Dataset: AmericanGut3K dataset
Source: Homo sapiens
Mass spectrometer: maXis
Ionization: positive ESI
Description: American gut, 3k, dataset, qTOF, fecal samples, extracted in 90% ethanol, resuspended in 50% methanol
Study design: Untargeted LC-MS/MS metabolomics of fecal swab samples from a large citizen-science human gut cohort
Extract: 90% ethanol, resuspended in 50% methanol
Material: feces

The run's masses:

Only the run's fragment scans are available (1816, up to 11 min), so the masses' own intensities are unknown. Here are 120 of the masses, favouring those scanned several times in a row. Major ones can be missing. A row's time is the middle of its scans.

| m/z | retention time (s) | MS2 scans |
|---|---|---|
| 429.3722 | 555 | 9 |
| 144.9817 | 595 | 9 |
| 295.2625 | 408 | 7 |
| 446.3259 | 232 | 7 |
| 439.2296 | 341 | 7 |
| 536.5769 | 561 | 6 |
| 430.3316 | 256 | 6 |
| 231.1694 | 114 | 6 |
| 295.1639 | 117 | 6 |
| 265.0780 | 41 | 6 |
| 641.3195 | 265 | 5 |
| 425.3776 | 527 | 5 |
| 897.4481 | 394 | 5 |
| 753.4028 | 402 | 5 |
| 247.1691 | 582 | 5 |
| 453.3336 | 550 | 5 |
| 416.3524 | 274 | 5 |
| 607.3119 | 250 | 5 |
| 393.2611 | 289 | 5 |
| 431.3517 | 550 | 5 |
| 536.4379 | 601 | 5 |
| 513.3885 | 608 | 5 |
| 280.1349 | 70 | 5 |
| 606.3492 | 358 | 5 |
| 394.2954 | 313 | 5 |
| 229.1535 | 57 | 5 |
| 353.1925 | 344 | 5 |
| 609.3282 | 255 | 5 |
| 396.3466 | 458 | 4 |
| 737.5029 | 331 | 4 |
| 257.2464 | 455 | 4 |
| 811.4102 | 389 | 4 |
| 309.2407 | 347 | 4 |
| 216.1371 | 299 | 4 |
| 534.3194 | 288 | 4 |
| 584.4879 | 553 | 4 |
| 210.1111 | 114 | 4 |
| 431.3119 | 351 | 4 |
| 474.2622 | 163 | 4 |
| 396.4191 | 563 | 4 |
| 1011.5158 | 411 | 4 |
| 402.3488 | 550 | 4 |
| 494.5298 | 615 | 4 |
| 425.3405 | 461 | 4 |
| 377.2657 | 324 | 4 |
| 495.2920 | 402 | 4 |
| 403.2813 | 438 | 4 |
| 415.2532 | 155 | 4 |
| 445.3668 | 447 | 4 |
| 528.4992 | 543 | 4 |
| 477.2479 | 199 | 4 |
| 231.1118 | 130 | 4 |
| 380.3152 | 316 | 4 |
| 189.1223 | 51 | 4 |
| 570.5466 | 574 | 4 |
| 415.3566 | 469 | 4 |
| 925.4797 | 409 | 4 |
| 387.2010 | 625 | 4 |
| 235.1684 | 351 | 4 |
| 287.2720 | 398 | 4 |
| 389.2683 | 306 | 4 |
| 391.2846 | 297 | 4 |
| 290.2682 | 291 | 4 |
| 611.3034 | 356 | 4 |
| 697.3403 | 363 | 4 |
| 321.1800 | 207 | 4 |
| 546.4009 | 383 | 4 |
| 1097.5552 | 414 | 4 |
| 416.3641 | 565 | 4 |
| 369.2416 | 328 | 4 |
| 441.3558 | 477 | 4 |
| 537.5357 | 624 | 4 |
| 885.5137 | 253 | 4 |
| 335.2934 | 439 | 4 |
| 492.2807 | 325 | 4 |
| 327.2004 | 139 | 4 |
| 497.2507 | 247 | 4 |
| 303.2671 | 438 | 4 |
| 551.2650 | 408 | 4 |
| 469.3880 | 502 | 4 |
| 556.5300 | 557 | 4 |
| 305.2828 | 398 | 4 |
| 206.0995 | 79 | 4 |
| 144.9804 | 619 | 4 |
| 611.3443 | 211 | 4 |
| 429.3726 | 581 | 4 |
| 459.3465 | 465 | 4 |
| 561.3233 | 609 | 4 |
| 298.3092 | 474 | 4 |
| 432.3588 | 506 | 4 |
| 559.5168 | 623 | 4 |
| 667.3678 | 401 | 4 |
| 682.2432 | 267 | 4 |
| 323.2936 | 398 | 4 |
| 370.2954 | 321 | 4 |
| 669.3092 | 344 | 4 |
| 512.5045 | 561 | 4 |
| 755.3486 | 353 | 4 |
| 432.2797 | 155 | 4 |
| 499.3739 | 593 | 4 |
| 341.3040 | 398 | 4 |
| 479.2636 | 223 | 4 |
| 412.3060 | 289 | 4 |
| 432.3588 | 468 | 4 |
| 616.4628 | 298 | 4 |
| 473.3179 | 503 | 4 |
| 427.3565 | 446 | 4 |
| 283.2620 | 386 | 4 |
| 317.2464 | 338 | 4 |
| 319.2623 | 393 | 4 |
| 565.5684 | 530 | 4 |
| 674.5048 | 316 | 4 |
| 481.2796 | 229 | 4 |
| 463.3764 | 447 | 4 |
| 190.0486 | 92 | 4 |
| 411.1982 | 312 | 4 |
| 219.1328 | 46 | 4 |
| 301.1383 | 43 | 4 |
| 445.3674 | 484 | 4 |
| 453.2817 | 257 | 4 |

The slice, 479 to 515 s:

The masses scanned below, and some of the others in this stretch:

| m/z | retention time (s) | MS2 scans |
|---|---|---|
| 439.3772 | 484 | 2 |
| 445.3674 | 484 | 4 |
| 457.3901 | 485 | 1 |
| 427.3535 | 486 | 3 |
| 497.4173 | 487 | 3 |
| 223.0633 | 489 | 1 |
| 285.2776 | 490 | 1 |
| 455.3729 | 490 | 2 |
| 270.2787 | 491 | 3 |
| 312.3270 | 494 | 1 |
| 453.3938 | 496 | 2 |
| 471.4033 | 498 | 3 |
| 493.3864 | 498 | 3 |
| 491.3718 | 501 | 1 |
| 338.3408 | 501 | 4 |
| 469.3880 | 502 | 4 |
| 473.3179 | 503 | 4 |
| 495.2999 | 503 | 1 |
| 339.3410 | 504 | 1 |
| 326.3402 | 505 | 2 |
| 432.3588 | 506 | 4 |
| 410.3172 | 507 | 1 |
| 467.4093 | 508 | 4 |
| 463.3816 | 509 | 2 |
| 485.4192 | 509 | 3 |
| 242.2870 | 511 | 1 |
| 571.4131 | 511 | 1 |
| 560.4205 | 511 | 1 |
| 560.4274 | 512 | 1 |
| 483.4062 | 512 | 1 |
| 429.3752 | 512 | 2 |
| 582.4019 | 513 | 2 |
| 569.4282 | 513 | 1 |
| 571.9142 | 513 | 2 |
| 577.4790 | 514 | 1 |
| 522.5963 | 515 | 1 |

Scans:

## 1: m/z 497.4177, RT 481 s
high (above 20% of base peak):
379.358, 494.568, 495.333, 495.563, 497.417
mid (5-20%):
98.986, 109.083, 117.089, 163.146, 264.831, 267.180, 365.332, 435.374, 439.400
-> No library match. Formula: undetermined.

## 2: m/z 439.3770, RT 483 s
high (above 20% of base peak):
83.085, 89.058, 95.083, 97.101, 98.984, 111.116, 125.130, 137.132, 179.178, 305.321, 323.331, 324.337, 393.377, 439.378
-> Ion formula probably C27H51O4+.

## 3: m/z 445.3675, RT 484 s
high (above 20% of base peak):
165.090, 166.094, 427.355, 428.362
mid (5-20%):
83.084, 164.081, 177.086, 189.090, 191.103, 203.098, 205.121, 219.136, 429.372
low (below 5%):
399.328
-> The ion is C29H49O3+.
Fragment ions: 428.362 = C29H48O2+• | 427.355 = C29H47O2+ loss of H2O | 399.328 = C27H43O2+ loss of C2H6O | 219.136 = C14H19O2+ | 205.121 = C13H17O2+ | 189.090 = C12H13O2+ | 165.090 = C10H13O2+

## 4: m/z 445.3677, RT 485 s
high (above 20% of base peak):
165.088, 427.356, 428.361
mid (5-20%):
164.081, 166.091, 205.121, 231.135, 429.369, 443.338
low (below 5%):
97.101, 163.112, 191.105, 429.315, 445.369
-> The ion is C29H49O3+. A better scan would help confirm this.

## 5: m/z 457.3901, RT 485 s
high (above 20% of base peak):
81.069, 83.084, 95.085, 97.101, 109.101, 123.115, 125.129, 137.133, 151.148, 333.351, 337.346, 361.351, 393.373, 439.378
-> Ion formula probably C27H53O5+.
Fragment ions: 439.378 = C27H51O4+ loss of H2O | 393.373 = C26H49O2+ loss of CH2O2 + H2O | 337.346 = C23H45O+ | 333.351 = C24H45+ | 151.148 = C11H19+ | 137.133 = C10H17+ | 109.101 = C8H13+ | 97.101 = C7H13+ | 95.085 = C7H11+ | 81.069 = C6H9+

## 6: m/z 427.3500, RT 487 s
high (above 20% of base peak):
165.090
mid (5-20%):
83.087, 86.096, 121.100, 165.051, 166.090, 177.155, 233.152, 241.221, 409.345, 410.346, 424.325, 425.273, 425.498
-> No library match. Formula: undetermined. By mass alone: 121.100 C9H13+, 86.096 C5H12N+.

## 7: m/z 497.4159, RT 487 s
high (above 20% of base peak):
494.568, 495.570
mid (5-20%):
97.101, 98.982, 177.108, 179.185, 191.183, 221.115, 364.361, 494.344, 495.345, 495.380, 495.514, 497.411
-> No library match. Formula: undetermined. By mass alone: 97.101 C7H13+.

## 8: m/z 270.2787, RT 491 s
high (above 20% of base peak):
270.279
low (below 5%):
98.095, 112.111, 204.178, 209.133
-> Likely formula C17H35NO ([M+H]+, ion C17H36NO+).
Chance of each structure for C17H35NO [M+H]+: 1-oxido-1-undecylazepan-1-ium, CCCCCCCCCCC[N+]1([O-])CCCCCC1: 0.23 | 1-dodecyl-1-oxidopiperidin-1-ium, CCCCCCCCCCCC[N+]1([O-])CCCCC1: 0.11 | 2,6-dimethyl-4-undecylmorpholine, CCCCCCCCCCCN1CC(C)OC(C)C1: 0.05 | other: 0.61
Fragment ions: 270.279 = C17H36NO+ (precursor) | 112.111 = C7H14N+ | 98.095 = C6H12N+

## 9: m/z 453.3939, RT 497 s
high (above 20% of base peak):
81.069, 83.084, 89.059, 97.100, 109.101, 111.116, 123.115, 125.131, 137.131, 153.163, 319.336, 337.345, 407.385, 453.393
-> Ion formula probably C28H53O4+.
Fragment ions: 453.393 = C28H53O4+ (precursor) | 407.385 = C27H51O2+ loss of CH2O2 | 337.345 = C23H45O+ | 319.336 = C23H43+ | 153.163 = C11H21+ | 137.131 = C10H17+ | 125.131 = C9H17+ | 111.116 = C8H15+ | 109.101 = C8H13+ | 97.100 = C7H13+ | 81.069 = C6H9+

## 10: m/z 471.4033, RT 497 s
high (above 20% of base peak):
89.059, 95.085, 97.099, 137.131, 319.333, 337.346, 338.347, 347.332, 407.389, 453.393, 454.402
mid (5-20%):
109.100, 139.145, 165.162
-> Likely formula C28H54O5 ([M+H]+, ion C28H55O5+).
Fragment ions: 453.393 = C28H53O4+ loss of H2O | 407.389 = C27H51O2+ loss of CH2O2 + H2O | 337.346 = C23H45O+ | 109.100 = C8H13+ | 95.085 = C7H11+

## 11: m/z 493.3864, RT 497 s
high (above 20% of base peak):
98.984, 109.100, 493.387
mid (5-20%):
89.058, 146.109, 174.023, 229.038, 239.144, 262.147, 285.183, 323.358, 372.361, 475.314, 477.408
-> Comes out with scan 10, and together they fit one molecule, C28H54O5, as [M+H]+ there and [M+Na]+ here. The ion is then C28H54NaO5+.

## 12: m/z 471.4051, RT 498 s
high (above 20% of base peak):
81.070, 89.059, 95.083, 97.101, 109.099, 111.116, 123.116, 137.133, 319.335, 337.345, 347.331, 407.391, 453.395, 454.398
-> Likely formula C28H54O5 ([M+H]+, ion C28H55O5+).
Fragment ions: 453.395 = C28H53O4+ loss of H2O | 337.345 = C23H45O+ | 319.335 = C23H43+ | 137.133 = C10H17+ | 123.116 = C9H15+ | 111.116 = C8H15+ | 97.101 = C7H13+ | 81.070 = C6H9+

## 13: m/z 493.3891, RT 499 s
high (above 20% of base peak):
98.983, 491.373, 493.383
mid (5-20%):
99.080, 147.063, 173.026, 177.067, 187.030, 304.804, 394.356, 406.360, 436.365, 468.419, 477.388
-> Comes out with scan 10, and the two masses fit one molecule, C28H54O5, as [M+H]+ there and [M+Na]+ here. That would make the ion C28H54NaO5+.

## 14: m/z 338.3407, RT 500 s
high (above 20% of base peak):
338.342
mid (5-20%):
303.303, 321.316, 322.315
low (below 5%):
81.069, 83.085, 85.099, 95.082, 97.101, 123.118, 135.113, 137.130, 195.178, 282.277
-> Likely formula C22H43NO ([M+H]+, ion C22H44NO+).

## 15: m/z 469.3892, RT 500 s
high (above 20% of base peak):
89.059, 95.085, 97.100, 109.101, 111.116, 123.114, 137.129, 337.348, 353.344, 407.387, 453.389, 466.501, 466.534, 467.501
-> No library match. Formula: undetermined. Precursor loses C5H8O4 to 337.348. By mass alone: 111.116 C8H15+, 109.101 C8H13+, 95.085 C7H11+, 89.059 C4H9O2+. Possible markers: 89.059 (polyethylene glycol unit).

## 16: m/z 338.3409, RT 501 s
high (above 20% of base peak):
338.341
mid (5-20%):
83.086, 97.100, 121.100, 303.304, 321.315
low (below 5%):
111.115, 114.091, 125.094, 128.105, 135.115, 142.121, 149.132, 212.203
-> Tentatively the lipid FA 22:1 amide (C22H43NO, [M+H]+).
Fragment ions: 338.341 = C22H44NO+ (precursor) | 321.315 = C22H41O+ loss of NH3 | 303.304 = C22H39+ loss of H2O + NH3 | 149.132 = C11H17+ | 114.091 = C6H12NO+ | 97.100 = C7H13+ | 83.086 = C6H11+

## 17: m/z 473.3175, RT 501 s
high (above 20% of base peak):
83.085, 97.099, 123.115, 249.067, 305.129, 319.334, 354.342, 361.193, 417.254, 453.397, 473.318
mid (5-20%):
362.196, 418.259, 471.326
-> Likely formula C29H45O3P ([M+H]+, ion C29H46O3P+). Class: Benzene and substituted derivatives. A better scan would help confirm this.
Chance of each structure for C29H45O3P [M+H]+: bis(2,4-ditert-butylphenyl) methyl phosphite, COP(Oc1ccc(C(C)(C)C)cc1C(C)(C)C)Oc1ccc(C(C)(C)C)cc1C(C)(C)C: 0.24 | CC(C)(C)c1ccc(OP(C)(=O)Oc2ccc(C(C)(C)C)cc2C(C)(C)C)c(C(C)(C)C)c1: 0.07 | Cc1cc(C(C)(C)C)c(OP(O)Oc2ccc(C(C)(C)C)cc2C(C)(C)C)c(C(C)(C)C)c1: 0.03 | other: 0.66
Fragment ions: 473.318 = C29H46O3P+ (precursor) | 417.254 = C25H38O3P+ loss of C4H8 | 361.193 = C21H30O3P+ | 319.334 = C23H43+ | 305.129 = C17H22O3P+ | 249.067 = C13H14O3P+ | 83.085 = C6H11+

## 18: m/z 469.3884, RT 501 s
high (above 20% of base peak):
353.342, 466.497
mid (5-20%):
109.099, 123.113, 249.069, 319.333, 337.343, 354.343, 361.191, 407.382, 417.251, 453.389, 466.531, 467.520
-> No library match. Formula: undetermined.

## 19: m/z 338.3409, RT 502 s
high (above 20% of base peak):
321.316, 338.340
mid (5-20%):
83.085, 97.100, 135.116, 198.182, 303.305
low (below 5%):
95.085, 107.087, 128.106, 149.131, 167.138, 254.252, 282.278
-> Tentatively the lipid FA 22:1 amide (C22H43NO, [M+H]+).
Fragment ions: 338.340 = C22H44NO+ (precursor) | 321.316 = C22H41O+ loss of NH3 | 303.305 = C22H39+ loss of H2O + NH3 | 282.278 = C18H36NO+ loss of C4H8 | 149.131 = C11H17+ | 135.116 = C10H15+ | 128.106 = C7H14NO+ | 97.100 = C7H13+ | 95.085 = C7H11+ | 83.085 = C6H11+

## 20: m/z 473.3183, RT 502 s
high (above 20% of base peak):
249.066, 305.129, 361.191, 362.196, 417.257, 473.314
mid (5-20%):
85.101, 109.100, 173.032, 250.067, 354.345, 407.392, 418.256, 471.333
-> Likely formula C29H45O3P ([M+H]+, ion C29H46O3P+). A better scan would help confirm this.
Chance of each structure for C29H45O3P [M+H]+: bis(2,4-ditert-butylphenyl) methyl phosphite, COP(Oc1ccc(C(C)(C)C)cc1C(C)(C)C)Oc1ccc(C(C)(C)C)cc1C(C)(C)C: 0.24 | CC(C)(C)c1ccc(OP(C)(=O)Oc2ccc(C(C)(C)C)cc2C(C)(C)C)c(C(C)(C)C)c1: 0.07 | Cc1cc(C(C)(C)C)c(OP(O)Oc2ccc(C(C)(C)C)cc2C(C)(C)C)c(C(C)(C)C)c1: 0.03 | other: 0.66
Fragment ions: 473.314 = C29H46O3P+ (precursor) | 361.191 = C21H30O3P+ | 305.129 = C17H22O3P+ | 249.066 = C13H14O3P+ | 85.101 = C6H13+

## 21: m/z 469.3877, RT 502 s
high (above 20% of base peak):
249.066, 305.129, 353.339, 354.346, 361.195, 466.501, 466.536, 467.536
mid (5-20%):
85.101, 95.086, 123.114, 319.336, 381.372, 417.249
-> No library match. Formula: undetermined. By mass alone: 95.086 C7H11+, 85.101 C6H13+.

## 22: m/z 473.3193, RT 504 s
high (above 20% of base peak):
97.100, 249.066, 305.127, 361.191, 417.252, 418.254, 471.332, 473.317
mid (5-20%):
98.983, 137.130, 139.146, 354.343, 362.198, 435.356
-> Likely formula C29H45O3P ([M+H]+, ion C29H46O3P+). Class: Benzene and substituted derivatives. A better scan would help confirm this.
Chance of each structure for C29H45O3P [M+H]+: bis(2,4-ditert-butylphenyl) methyl phosphite, COP(Oc1ccc(C(C)(C)C)cc1C(C)(C)C)Oc1ccc(C(C)(C)C)cc1C(C)(C)C: 0.24 | CC(C)(C)c1ccc(OP(C)(=O)Oc2ccc(C(C)(C)C)cc2C(C)(C)C)c(C(C)(C)C)c1: 0.07 | Cc1cc(C(C)(C)C)c(OP(O)Oc2ccc(C(C)(C)C)cc2C(C)(C)C)c(C(C)(C)C)c1: 0.03 | other: 0.66
Fragment ions: 473.317 = C29H46O3P+ (precursor) | 417.252 = C25H38O3P+ loss of C4H8 | 362.198 = C21H31O3P+• | 361.191 = C21H30O3P+ | 249.066 = C13H14O3P+ | 97.100 = C7H13+

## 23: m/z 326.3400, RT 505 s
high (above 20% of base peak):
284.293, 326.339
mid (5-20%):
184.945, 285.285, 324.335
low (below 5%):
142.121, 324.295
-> The ion is C21H44NO+. A better scan would help confirm this.
Chance of each structure for C21H43NO [M+H]+: N-propan-2-yloctadecanamide, CCCCCCCCCCCCCCCCCC(=O)NC(C)C: 0.09 | 16-methyl-N-propan-2-ylheptadecanamide, CC(C)CCCCCCCCCCCCCCC(=O)NC(C)C: 0.06 | other: 0.85
Fragment ions: 284.293 = C18H38NO+ loss of C3H6

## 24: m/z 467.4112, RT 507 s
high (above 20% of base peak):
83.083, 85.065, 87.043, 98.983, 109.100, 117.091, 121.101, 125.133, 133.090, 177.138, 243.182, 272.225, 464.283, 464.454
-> Ion formula probably C29H55O4+. A better scan would help confirm this.

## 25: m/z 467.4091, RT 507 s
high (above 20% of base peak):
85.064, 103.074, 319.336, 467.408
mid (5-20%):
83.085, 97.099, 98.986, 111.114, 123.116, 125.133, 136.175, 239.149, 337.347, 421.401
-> The ion is C29H55O4+.
Fragment ions: 467.408 = C29H55O4+ (precursor) | 421.401 = C28H53O2+ loss of CH2O2 | 337.347 = C23H45O+ | 319.336 = C23H43+ | 123.116 = C9H15+ | 85.064 = C5H9O+ | 83.085 = C6H11+

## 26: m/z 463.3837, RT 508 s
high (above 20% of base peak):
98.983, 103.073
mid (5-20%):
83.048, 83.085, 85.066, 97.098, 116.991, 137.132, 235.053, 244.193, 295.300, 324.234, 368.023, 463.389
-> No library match. Formula: undetermined. By mass alone: 137.132 C10H17+, 85.066 C5H9O+, 83.085 C6H11+.

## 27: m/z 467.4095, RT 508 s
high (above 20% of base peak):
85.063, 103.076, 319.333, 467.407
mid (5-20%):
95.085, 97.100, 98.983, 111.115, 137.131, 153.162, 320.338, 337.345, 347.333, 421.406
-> Ion formula probably C29H55O4+. A better scan would help confirm this.

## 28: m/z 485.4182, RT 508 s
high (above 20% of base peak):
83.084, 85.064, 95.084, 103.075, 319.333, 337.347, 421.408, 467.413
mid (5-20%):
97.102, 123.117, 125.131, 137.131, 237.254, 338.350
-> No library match. Formula: undetermined. By mass alone: 125.131 C9H17+, 123.117 C9H15+, 83.084 C6H11+.

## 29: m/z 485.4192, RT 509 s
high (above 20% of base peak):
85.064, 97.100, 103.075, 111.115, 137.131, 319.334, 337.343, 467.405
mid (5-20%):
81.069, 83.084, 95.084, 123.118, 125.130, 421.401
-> Ion formula probably C29H57O5+. This ion alone may not settle the call.
Fragment ions: 421.401 = C28H53O2+ loss of CH2O2 + H2O | 319.334 = C23H43+ | 103.075 = C5H11O2+ | 97.100 = C7H13+ | 85.064 = C5H9O+ | 81.069 = C6H9+

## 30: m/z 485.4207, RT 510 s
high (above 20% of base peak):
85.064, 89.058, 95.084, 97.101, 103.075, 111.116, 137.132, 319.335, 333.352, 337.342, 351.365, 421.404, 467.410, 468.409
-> Likely formula C29H56O5 ([M+H]+, ion C29H57O5+).
Fragment ions: 467.410 = C29H55O4+ loss of H2O | 421.404 = C28H53O2+ loss of CH2O2 + H2O | 333.352 = C24H45+ | 319.335 = C23H43+ | 137.132 = C10H17+ | 111.116 = C8H15+ | 103.075 = C5H11O2+ | 97.101 = C7H13+ | 95.084 = C7H11+ | 85.064 = C5H9O+

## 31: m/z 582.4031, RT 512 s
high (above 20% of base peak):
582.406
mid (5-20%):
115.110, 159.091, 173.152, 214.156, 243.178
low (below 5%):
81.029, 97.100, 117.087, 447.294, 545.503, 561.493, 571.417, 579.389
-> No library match. Formula: undetermined. By mass alone: 159.091 C10H11N2+. Possible markers: 159.091 (tryptophan immonium).

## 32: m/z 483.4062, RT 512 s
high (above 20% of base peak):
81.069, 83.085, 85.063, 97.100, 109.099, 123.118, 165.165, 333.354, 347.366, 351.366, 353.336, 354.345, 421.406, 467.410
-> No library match. Formula: undetermined. By mass alone: 97.100 C7H13+, 83.085 C6H11+, 81.069 C6H9+.

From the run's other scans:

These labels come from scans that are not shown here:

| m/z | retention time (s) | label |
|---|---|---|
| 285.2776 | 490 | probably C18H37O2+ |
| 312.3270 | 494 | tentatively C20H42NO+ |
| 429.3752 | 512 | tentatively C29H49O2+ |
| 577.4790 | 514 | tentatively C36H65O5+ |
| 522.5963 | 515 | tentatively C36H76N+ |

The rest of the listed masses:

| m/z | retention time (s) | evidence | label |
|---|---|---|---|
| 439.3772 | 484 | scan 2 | tentatively C27H51O4+ |
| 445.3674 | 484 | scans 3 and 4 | C29H49O3+ |
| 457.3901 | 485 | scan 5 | tentatively C27H53O5+ |
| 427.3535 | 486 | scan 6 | unlabelled |
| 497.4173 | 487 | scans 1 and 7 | unlabelled |
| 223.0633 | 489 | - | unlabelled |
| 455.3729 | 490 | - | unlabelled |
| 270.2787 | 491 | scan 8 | probably C17H35NO [M+H]+ |
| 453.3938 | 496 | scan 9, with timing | probably [M+H-H2O]+ of the molecule that gives 471.4033 (C28H54O5) |
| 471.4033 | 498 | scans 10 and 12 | probably C28H54O5 [M+H]+ |
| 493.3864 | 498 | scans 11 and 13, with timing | probably [M+Na]+ of the molecule that gives 471.4033 (C28H54O5) |
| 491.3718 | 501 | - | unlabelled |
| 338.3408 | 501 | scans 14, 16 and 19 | tentatively FA 22:1 amide, C22H43NO [M+H]+, usually a lab contaminant |
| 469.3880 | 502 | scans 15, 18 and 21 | unlabelled |
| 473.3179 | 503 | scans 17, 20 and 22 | probably C29H45O3P [M+H]+ |
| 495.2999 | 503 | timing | probably [M+Na]+ of the molecule that gives 473.3179 (C29H45O3P) |
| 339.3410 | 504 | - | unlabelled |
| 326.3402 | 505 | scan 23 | probably C21H44NO+ |
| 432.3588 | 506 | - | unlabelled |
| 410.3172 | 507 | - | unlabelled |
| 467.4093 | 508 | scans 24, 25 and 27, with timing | probably [M+H-H2O]+ of the molecule that gives 485.4192 (C29H56O5) |
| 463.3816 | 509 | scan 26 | unlabelled |
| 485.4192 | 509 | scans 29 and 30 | probably C29H56O5 [M+H]+ |
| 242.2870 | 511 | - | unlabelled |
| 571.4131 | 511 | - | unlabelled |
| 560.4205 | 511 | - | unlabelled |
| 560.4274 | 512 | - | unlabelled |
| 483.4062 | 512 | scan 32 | unlabelled |
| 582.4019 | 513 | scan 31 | unlabelled |
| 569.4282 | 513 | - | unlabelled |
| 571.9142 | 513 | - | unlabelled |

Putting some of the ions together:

- At 498 s, 3 masses probably come from one molecule, C28H54O5: 471.4033 [M+H]+, 493.3864 [M+Na]+ and 453.3938 [M+H-H2O]+.
- At 503 s, 2 masses probably come from one molecule, C29H45O3P: 473.3179 [M+H]+ and 495.2999 [M+Na]+.
- At 509 s, 2 masses probably come from one molecule, C29H56O5: 485.4192 [M+H]+ and 467.4093 [M+H-H2O]+.